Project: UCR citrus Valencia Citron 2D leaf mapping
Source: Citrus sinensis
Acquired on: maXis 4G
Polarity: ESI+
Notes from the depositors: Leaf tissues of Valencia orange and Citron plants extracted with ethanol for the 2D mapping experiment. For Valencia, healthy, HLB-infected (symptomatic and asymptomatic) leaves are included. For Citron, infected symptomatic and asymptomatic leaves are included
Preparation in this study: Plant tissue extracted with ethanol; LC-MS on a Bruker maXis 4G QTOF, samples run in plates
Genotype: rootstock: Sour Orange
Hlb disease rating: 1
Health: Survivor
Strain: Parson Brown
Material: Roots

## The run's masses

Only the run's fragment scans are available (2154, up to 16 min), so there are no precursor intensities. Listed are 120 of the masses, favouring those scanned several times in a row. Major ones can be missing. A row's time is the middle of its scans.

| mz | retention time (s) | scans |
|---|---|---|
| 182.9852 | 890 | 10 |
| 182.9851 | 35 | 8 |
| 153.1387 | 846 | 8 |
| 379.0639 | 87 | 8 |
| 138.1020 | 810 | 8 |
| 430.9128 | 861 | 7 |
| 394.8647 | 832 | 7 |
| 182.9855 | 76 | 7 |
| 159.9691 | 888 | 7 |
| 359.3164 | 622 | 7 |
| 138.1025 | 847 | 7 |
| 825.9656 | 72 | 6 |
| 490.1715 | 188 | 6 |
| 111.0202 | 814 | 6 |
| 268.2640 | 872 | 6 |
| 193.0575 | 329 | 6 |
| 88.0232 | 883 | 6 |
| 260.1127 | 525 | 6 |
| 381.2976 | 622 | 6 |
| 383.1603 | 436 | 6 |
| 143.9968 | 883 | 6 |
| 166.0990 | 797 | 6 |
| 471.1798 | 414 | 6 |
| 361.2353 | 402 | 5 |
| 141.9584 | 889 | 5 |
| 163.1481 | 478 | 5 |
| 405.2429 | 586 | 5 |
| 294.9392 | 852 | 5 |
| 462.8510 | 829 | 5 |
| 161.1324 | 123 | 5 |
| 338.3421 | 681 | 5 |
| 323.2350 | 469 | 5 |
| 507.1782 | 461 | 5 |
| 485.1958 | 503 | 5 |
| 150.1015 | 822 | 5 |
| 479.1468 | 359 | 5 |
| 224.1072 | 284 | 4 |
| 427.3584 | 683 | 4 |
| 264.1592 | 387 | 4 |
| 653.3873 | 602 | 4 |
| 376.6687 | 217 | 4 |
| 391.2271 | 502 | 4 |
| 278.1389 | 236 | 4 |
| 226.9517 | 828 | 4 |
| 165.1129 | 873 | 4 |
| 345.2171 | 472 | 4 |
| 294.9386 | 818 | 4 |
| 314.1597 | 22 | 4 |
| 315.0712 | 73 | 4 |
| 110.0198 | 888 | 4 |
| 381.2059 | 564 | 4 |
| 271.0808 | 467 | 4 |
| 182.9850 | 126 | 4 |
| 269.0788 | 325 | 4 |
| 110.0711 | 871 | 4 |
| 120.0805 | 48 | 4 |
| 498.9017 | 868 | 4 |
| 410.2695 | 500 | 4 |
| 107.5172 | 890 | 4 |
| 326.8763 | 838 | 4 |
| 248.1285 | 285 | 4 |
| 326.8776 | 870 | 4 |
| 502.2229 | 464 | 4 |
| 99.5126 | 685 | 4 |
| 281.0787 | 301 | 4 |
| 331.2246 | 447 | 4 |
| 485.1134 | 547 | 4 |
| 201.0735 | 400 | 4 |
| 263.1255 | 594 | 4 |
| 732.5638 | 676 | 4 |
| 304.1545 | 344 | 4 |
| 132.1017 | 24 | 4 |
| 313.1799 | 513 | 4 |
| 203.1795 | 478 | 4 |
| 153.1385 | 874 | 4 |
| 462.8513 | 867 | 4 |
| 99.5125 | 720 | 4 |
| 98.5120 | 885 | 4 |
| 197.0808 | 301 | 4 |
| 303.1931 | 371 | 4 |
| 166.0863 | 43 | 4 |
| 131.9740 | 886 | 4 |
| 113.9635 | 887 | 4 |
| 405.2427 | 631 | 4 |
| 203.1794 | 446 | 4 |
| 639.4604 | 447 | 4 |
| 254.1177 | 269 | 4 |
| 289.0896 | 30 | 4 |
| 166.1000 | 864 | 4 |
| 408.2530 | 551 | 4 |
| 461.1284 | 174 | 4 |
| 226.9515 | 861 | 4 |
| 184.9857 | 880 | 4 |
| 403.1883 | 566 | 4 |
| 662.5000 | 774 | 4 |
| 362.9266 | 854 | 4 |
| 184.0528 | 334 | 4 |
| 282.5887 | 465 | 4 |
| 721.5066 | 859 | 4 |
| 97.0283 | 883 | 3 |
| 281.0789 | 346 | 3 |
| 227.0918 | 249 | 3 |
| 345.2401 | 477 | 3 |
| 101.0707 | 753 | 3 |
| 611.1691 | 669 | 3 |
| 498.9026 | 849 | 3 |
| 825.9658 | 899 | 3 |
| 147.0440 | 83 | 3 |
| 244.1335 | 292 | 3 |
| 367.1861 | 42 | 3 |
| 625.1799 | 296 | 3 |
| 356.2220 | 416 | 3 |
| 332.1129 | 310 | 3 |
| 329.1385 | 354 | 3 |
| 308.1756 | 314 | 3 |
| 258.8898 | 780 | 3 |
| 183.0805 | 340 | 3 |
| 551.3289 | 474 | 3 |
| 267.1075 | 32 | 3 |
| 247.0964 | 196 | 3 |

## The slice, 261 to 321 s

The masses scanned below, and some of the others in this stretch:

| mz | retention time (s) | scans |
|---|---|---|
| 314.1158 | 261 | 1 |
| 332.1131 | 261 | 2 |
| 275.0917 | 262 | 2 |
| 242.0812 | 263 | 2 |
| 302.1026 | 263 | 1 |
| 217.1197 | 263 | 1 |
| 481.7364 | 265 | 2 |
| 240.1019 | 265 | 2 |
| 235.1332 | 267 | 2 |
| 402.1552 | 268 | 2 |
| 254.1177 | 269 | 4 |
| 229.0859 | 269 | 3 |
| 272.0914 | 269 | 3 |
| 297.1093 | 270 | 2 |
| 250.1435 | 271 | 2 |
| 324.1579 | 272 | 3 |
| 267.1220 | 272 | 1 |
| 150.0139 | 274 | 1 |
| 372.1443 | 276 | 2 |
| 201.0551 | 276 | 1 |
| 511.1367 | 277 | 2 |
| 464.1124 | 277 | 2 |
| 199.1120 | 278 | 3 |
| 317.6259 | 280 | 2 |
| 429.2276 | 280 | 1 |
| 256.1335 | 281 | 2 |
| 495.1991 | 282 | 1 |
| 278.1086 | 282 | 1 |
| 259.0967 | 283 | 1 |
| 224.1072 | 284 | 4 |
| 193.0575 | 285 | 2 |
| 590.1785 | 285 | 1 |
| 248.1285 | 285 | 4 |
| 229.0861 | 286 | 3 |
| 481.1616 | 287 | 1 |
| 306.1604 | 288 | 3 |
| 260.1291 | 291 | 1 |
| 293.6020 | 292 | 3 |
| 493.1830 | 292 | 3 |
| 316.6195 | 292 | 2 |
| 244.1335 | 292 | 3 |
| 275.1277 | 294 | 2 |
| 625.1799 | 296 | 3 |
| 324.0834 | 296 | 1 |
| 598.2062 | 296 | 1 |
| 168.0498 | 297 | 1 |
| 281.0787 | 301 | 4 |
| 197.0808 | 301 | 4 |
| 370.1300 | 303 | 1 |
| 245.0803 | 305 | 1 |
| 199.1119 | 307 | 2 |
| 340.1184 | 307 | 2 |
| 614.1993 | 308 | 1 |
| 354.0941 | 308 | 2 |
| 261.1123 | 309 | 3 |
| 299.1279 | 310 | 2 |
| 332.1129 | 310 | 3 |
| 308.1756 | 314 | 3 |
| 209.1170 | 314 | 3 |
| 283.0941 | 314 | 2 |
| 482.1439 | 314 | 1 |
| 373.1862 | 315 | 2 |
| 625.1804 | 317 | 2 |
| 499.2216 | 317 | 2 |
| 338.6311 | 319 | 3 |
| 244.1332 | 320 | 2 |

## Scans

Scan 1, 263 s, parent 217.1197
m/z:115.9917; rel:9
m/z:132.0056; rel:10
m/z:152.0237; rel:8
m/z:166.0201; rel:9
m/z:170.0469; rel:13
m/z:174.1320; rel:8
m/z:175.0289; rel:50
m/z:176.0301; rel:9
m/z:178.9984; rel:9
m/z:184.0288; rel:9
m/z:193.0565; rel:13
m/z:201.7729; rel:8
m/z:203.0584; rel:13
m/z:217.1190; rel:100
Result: Best ion formula, uncertain: C12H18NaO2+. Another ion of the same compound would help confirm this.

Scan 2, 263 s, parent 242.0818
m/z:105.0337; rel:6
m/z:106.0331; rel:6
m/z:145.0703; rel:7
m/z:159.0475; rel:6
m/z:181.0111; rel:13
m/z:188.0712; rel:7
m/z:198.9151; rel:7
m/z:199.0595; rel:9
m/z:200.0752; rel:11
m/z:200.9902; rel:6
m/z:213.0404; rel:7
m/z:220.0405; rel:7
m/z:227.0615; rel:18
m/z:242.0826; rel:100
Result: Best ion formula, uncertain: C14H12NO3+.

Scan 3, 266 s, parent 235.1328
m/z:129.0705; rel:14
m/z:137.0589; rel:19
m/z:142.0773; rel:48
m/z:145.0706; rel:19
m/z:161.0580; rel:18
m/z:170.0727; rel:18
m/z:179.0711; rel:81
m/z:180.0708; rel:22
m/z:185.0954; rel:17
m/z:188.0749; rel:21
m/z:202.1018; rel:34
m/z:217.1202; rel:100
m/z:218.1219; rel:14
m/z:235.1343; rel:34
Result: Composition C14H19O3+; not identified further.
Assigned peaks:
235.1343 C14H19O3+ (precursor)
217.1202 C14H17O2+
185.0954 C13H13O+
179.0711 C10H11O3+
137.0589 C8H9O2+
129.0705 C10H9+
Ranked candidates for C14H18O3 [M+H]+:
Stiripentol, CC(C)(C)C(O)C=Cc1ccc2c(c1)OCO2, p=0.25
something else, p=0.75

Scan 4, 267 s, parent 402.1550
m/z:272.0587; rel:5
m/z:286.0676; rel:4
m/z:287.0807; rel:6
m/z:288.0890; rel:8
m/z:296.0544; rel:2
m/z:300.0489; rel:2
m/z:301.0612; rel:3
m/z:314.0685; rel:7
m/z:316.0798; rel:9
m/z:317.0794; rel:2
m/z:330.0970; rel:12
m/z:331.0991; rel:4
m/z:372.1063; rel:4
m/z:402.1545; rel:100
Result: Ion C21H24NO7+, likely [M+H]+ of C21H23NO7; structure open. Class: Quinolines and derivatives.
Assigned peaks:
402.1545 C21H24NO7+ (precursor)
372.1063 C19H18NO7+
330.0970 C17H16NO6+
317.0794 C20H13O4+
316.0798 C16H14NO6+
314.0685 C16H12NO6+
300.0489 C15H10NO6+
288.0890 C15H14NO5+

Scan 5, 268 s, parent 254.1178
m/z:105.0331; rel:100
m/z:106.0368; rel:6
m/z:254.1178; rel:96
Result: Composition C16H16NO2+; not identified further.
Assigned peaks:
254.1178 C16H16NO2+ (precursor)
105.0331 C7H5O+

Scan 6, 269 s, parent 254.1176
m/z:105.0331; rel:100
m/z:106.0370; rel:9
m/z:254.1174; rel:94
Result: Composition C16H16NO2+; not identified further.
Assigned peaks:
254.1174 C16H16NO2+ (precursor)
105.0331 C7H5O+

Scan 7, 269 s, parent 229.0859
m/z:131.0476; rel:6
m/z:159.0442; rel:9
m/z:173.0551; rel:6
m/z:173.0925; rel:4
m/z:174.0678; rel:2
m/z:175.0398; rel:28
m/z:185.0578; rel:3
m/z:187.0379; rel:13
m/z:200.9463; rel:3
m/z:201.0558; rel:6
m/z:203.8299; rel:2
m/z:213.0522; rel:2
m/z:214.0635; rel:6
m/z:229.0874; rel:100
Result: Composition C14H13O3+; not identified further. Class: Coumarins and derivatives.
Assigned peaks:
229.0874 C14H13O3+ (precursor)
201.0558 C12H9O3+
187.0379 C11H7O3+
175.0398 C10H7O3+
159.0442 C10H7O2+
Ranked candidates:
2,2-dimethylpyrano[2,3-b]chromen-5-one, CC1(C)C=Cc2c(oc3ccccc3c2=O)O1 as [M+H]+, p=0.04
Marmesin, CC(C)(O)C1Cc2cc3ccc(=O)oc3cc2O1 as [M+H-H2O]+, p=0.04
CC1(C)Oc2ccc3ccc(=O)oc3c2CC1O as [M+H-H2O]+, p=0.03
something else, p=0.89

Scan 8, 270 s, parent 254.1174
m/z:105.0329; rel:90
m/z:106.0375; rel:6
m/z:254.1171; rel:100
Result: Composition C16H16NO2+; not identified further.
Assigned peaks:
254.1171 C16H16NO2+ (precursor)
105.0329 C7H5O+

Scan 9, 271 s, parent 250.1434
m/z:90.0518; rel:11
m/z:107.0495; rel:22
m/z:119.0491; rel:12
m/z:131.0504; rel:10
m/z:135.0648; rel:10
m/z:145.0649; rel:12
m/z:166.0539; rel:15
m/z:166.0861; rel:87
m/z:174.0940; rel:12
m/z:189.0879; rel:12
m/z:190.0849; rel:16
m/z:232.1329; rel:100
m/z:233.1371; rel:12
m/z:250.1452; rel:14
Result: Best ion formula, uncertain: C14H20NO3+.
Assigned peaks:
250.1452 C14H20NO3+ (precursor)
232.1329 C14H18NO2+
190.0849 C11H12NO2+
166.0861 C9H12NO2+
145.0649 C10H9O+
131.0504 C9H7O+
119.0491 C8H7O+
107.0495 C7H7O+

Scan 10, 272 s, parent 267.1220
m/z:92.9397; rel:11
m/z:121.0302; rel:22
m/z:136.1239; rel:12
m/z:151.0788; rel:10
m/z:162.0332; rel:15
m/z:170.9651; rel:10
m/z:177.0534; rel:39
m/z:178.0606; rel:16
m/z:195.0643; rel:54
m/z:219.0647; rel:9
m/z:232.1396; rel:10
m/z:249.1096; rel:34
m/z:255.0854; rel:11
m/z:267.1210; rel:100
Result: Best ion formula, uncertain: C14H19O5+.

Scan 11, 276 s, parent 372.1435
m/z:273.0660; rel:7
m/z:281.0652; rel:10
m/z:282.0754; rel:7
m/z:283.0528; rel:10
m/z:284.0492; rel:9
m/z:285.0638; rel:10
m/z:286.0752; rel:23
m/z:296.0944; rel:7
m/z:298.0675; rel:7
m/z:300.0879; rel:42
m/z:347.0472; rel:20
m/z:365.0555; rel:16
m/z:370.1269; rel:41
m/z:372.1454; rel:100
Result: Best ion formula, uncertain: C20H22NO6+.

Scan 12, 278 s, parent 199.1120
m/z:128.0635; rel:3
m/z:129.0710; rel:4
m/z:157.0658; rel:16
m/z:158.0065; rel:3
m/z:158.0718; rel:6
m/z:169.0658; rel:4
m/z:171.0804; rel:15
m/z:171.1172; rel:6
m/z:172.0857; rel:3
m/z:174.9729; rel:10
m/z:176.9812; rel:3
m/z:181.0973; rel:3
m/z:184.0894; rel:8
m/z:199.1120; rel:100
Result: Composition C14H15O+; not identified further.
Assigned peaks:
199.1120 C14H15O+ (precursor)
171.1172 C13H15+
171.0804 C12H11O+
169.0658 C12H9O+
157.0658 C11H9O+
129.0710 C10H9+

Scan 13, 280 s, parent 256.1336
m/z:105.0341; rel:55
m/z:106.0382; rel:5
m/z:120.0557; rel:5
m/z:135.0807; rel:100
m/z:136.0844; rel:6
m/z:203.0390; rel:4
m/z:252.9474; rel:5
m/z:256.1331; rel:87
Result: Composition C16H18NO2+; not identified further. Class: Benzene and substituted derivatives.
Assigned peaks:
256.1331 C16H18NO2+ (precursor)
135.0807 C9H11O+
105.0341 C7H5O+

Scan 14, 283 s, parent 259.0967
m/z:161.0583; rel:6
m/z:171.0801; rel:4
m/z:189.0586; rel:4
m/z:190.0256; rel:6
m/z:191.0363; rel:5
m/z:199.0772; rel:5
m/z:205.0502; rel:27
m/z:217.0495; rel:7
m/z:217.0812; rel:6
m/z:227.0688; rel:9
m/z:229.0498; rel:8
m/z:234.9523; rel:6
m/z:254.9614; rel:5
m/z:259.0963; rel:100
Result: Composition C15H15O4+; not identified further.
Assigned peaks:
259.0963 C15H15O4+ (precursor)
229.0498 C13H9O4+
227.0688 C14H11O3+
217.0495 C12H9O4+
205.0502 C11H9O4+
199.0772 C13H11O2+
171.0801 C12H11O+
161.0583 C10H9O2+

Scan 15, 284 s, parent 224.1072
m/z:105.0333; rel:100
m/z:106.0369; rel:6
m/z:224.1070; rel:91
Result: Composition C15H14NO+; not identified further.
Assigned peaks:
224.1070 C15H14NO+ (precursor)
105.0333 C7H5O+

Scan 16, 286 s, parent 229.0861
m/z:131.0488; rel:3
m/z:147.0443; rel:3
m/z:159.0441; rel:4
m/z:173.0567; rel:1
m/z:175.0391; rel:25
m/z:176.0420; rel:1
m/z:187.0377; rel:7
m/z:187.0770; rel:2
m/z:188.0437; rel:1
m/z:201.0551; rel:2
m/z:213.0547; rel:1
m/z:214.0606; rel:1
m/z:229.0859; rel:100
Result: Composition C14H13O3+; not identified further.
Assigned peaks:
229.0859 C14H13O3+ (precursor)
213.0547 C13H9O3+
201.0551 C12H9O3+
187.0770 C12H11O2+
187.0377 C11H7O3+
175.0391 C10H7O3+
159.0441 C10H7O2+
147.0443 C9H7O2+
131.0488 C9H7O+

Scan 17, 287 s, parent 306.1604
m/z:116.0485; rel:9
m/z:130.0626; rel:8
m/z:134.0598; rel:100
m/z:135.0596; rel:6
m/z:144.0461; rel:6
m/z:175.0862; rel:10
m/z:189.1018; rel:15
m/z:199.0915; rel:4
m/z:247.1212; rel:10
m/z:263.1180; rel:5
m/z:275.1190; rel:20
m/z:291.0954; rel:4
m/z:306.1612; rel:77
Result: Ion C19H20N3O+, likely [M+H]+ of C19H19N3O; structure open.
Assigned peaks:
306.1612 C19H20N3O+ (precursor)
275.1190 C18H15N2O+
263.1180 C17H15N2O+
247.1212 C17H15N2+
189.1018 C11H13N2O+
175.0862 C10H11N2O+
134.0598 C8H8NO+
116.0485 C8H6N+

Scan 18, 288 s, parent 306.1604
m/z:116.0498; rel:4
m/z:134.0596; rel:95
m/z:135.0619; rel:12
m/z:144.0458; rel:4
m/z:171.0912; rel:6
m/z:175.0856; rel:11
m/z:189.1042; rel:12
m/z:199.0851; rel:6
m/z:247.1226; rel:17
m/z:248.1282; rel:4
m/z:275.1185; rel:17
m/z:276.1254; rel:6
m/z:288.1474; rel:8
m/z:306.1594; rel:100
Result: Ion C19H20N3O+, likely [M+H]+ of C19H19N3O; structure open.
Assigned peaks:
306.1594 C19H20N3O+ (precursor)
288.1474 C19H18N3+
275.1185 C18H15N2O+
247.1226 C17H15N2+
199.0851 C12H11N2O+
175.0856 C10H11N2O+
171.0912 C11H11N2+
144.0458 C9H6NO+
134.0596 C8H8NO+
116.0498 C8H6N+

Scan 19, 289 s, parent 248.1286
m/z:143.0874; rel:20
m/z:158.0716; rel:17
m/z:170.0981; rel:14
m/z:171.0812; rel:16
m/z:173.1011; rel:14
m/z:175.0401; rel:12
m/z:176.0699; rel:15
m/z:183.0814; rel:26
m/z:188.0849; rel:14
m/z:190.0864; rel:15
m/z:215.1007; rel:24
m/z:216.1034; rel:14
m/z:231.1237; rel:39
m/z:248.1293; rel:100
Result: Composition C14H18NO3+; not identified further.
Assigned peaks:
248.1293 C14H18NO3+ (precursor)
216.1034 C13H14NO2+
190.0864 C11H12NO2+
183.0814 C13H11O+
176.0699 C10H10NO2+
175.0401 C10H7O3+
171.0812 C12H11O+

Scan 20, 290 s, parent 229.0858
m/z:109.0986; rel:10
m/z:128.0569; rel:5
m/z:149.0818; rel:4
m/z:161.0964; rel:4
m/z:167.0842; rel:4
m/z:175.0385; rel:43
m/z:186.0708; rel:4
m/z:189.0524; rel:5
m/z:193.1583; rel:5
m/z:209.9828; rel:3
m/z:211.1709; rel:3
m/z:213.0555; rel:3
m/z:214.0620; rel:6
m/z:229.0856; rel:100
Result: Composition C14H13O3+; not identified further.
Assigned peaks:
229.0856 C14H13O3+ (precursor)
213.0555 C13H9O3+
175.0385 C10H7O3+
167.0842 C13H11+
Ranked candidates:
Marmesin, CC(C)(O)C1Cc2cc3ccc(=O)oc3cc2O1 as [M+H-H2O]+, p=0.07
2-prop-1-en-2-yl-2,3-dihydrofuro[2,3-g]chromen-6-one, C=C(C)C1Cc2cc3oc(=O)ccc3cc2O1 as [M+H]+, p=0.03
something else, p=0.90

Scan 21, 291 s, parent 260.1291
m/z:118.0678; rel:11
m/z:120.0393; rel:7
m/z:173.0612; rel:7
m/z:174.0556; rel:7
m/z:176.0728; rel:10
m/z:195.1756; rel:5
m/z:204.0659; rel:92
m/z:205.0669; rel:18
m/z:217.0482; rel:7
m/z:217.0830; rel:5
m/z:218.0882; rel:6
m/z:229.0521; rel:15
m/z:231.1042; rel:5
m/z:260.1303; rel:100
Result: Best ion formula, uncertain: C15H18NO3+.
Assigned peaks:
260.1303 C15H18NO3+ (precursor)
204.0659 C11H10NO3+
174.0556 C10H8NO2+
173.0612 C11H9O2+

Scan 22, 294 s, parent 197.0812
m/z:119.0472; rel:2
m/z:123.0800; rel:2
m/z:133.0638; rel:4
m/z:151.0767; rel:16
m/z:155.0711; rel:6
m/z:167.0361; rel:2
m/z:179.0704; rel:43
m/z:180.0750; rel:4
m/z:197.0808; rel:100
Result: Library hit: Xanthoxylin; C10H12O4; [M+H]+; COc1cc(O)c(C(C)=O)c(OC)c1. No standard was run, so an isomer is possible. (Organic oxygen compounds > Organooxygen compounds).
Assigned peaks:
197.0808 C10H13O4+ (precursor)
179.0704 C10H11O3+
155.0711 C8H11O3+
151.0767 C9H11O2+
133.0638 C9H9O+
123.0800 C8H11O+

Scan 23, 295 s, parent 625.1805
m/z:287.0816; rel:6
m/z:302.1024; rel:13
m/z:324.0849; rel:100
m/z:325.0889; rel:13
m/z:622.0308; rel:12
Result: Composition C32H30N2NaO10+; not identified further.

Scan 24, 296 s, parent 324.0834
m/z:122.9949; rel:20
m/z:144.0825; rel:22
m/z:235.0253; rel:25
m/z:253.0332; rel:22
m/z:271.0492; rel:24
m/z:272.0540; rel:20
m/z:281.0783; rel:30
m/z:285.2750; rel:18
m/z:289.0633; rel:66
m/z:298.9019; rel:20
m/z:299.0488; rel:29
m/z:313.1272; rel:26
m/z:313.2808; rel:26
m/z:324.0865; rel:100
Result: Best ion formula, uncertain: C16H15NNaO5+. Another ion of the same compound would help confirm this. Much of the strong signal is not assigned to this ion.

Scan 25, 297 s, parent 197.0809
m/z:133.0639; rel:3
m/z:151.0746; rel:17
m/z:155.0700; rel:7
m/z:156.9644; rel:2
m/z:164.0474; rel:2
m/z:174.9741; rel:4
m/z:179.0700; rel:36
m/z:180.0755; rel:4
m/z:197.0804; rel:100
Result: Formula C10H12O4, ion [M+H]+. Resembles Xanthoxylin (COc1cc(O)c(C(C)=O)c(OC)c1) but not peak for peak; possibly an isomer. Class: Organooxygen compounds.
Assigned peaks:
197.0804 C10H13O4+ (precursor)
179.0700 C10H11O3+
155.0700 C8H11O3+
151.0746 C9H11O2+
133.0639 C9H9O+

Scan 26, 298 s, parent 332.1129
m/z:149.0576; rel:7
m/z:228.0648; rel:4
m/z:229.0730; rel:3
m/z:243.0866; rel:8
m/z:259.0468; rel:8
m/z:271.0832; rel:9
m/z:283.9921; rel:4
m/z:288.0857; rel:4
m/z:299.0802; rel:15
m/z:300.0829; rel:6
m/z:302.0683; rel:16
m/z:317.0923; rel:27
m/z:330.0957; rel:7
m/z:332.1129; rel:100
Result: Ion C17H18NO6+, likely [M+H]+ of C17H17NO6; structure open. Class: Quinolines and derivatives.
Assigned peaks:
332.1129 C17H18NO6+ (precursor)
302.0683 C15H12NO6+
288.0857 C15H14NO5+
243.0866 C11H15O6+
228.0648 C13H10NO3+

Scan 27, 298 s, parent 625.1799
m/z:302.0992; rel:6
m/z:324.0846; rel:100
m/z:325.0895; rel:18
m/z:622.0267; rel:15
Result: Composition C32H30N2NaO10+; not identified further.

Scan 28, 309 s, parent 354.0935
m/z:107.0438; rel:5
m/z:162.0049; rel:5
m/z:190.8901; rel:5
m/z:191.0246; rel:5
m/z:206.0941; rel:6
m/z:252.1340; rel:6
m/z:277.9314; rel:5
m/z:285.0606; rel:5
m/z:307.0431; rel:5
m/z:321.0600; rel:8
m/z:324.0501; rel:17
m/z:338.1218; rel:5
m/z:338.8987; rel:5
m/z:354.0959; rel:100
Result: Comes out with scan 26, and the two masses fit one molecule, C17H17NO6, as [M+H]+ there and [M+Na]+ here. That would make the ion C17H17NNaO6+.

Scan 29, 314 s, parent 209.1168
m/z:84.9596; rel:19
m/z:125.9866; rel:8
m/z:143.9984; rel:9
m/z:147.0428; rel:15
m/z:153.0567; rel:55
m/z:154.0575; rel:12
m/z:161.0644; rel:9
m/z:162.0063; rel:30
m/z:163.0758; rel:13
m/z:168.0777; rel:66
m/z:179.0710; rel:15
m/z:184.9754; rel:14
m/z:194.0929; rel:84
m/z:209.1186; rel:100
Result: Composition C12H17O3+; not identified further.
Assigned peaks:
209.1186 C12H17O3+ (precursor)
179.0710 C10H11O3+
163.0758 C10H11O2+
147.0428 C9H7O2+
Ranked candidates for C12H16O3 [M+H]+:
Elemicin, C=CCc1cc(OC)c(OC)c(OC)c1, p=0.32
gamma-Asarone, C=CCc1cc(OC)c(OC)cc1OC, p=0.20
alpha-Asarone, CC=Cc1cc(OC)c(OC)cc1OC, p=0.09
something else, p=0.39

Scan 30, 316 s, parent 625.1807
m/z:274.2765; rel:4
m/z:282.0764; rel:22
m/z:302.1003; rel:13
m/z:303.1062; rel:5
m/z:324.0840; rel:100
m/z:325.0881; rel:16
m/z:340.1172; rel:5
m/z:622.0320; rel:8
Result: Composition C32H30N2NaO10+; not identified further.
Assigned peaks:
282.0764 C16H12NO4+

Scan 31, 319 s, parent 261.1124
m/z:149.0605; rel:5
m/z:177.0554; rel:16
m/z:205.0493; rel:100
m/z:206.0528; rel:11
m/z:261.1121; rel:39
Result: Composition C15H17O4+; not identified further. Class: Coumarins and derivatives.
Assigned peaks:
261.1121 C15H17O4+ (precursor)
205.0493 C11H9O4+
177.0554 C10H9O3+
149.0605 C9H9O2+

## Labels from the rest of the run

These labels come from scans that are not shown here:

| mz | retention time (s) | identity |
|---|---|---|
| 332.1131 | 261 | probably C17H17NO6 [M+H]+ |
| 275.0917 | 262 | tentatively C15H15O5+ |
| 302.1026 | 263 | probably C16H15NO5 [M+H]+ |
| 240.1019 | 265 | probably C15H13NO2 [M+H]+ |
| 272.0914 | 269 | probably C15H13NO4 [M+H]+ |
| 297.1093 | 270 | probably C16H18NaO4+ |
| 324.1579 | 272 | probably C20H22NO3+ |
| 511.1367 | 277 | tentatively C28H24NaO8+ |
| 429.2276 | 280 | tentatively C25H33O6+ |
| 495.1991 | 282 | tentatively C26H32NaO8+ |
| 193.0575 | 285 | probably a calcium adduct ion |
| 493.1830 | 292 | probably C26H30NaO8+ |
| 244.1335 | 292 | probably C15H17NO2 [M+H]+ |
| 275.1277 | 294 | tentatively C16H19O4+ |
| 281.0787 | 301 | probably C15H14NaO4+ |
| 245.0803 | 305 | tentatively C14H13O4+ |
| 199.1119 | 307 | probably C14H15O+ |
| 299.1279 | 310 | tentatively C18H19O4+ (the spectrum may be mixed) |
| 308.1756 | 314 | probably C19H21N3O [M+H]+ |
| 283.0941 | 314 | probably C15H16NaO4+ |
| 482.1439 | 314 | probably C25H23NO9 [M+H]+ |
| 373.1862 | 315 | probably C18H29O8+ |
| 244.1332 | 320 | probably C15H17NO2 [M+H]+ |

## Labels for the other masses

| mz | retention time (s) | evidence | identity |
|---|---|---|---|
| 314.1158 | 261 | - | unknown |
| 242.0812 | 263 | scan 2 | tentatively C14H12NO3+ |
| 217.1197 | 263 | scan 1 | tentatively C12H18NaO2+ |
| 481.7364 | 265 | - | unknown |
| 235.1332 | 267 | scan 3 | C14H19O3+ |
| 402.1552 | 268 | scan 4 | probably C21H23NO7 [M+H]+ |
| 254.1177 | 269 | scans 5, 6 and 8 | C16H16NO2+ |
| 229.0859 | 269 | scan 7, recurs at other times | C14H13O3+ (perhaps background, or a peak's tail) |
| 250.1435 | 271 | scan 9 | tentatively C14H20NO3+ |
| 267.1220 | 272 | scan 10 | tentatively C14H19O5+ |
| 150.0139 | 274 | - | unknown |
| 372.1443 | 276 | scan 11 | tentatively C20H22NO6+ |
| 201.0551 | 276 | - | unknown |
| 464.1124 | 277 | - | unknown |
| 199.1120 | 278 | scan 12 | C14H15O+ |
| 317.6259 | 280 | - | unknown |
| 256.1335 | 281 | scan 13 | C16H18NO2+ |
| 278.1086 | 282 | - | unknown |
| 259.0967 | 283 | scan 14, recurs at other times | C15H15O4+ (perhaps background, or a peak's tail) |
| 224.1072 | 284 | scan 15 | C15H14NO+ |
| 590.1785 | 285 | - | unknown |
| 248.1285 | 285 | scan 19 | C14H18NO3+ |
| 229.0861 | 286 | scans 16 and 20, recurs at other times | C14H13O3+ (perhaps background, or a peak's tail) |
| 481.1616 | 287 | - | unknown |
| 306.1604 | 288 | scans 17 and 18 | probably C19H19N3O [M+H]+ |
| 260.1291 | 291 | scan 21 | tentatively C15H18NO3+ |
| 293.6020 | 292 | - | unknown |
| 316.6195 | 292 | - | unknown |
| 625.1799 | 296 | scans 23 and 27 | C32H30N2NaO10+ |
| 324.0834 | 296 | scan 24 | tentatively C16H15NNaO5+ (the spectrum may be mixed) |
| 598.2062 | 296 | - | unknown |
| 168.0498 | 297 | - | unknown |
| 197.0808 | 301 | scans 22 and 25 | putatively Xanthoxylin, C10H12O4 [M+H]+ |
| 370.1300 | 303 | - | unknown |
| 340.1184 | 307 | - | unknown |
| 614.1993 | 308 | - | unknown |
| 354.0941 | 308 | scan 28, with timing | probably [M+Na]+ of the molecule that gives 332.1129 (C17H17NO6) |
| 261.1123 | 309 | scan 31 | C15H17O4+ |
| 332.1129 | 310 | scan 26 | probably C17H17NO6 [M+H]+ |
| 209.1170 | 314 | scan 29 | C12H17O3+ |
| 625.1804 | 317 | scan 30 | C32H30N2NaO10+ |
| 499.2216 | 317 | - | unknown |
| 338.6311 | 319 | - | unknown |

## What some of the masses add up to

- At 310 s, 2 masses probably come from one molecule, C17H17NO6: 332.1129 [M+H]+ and 354.0941 [M+Na]+.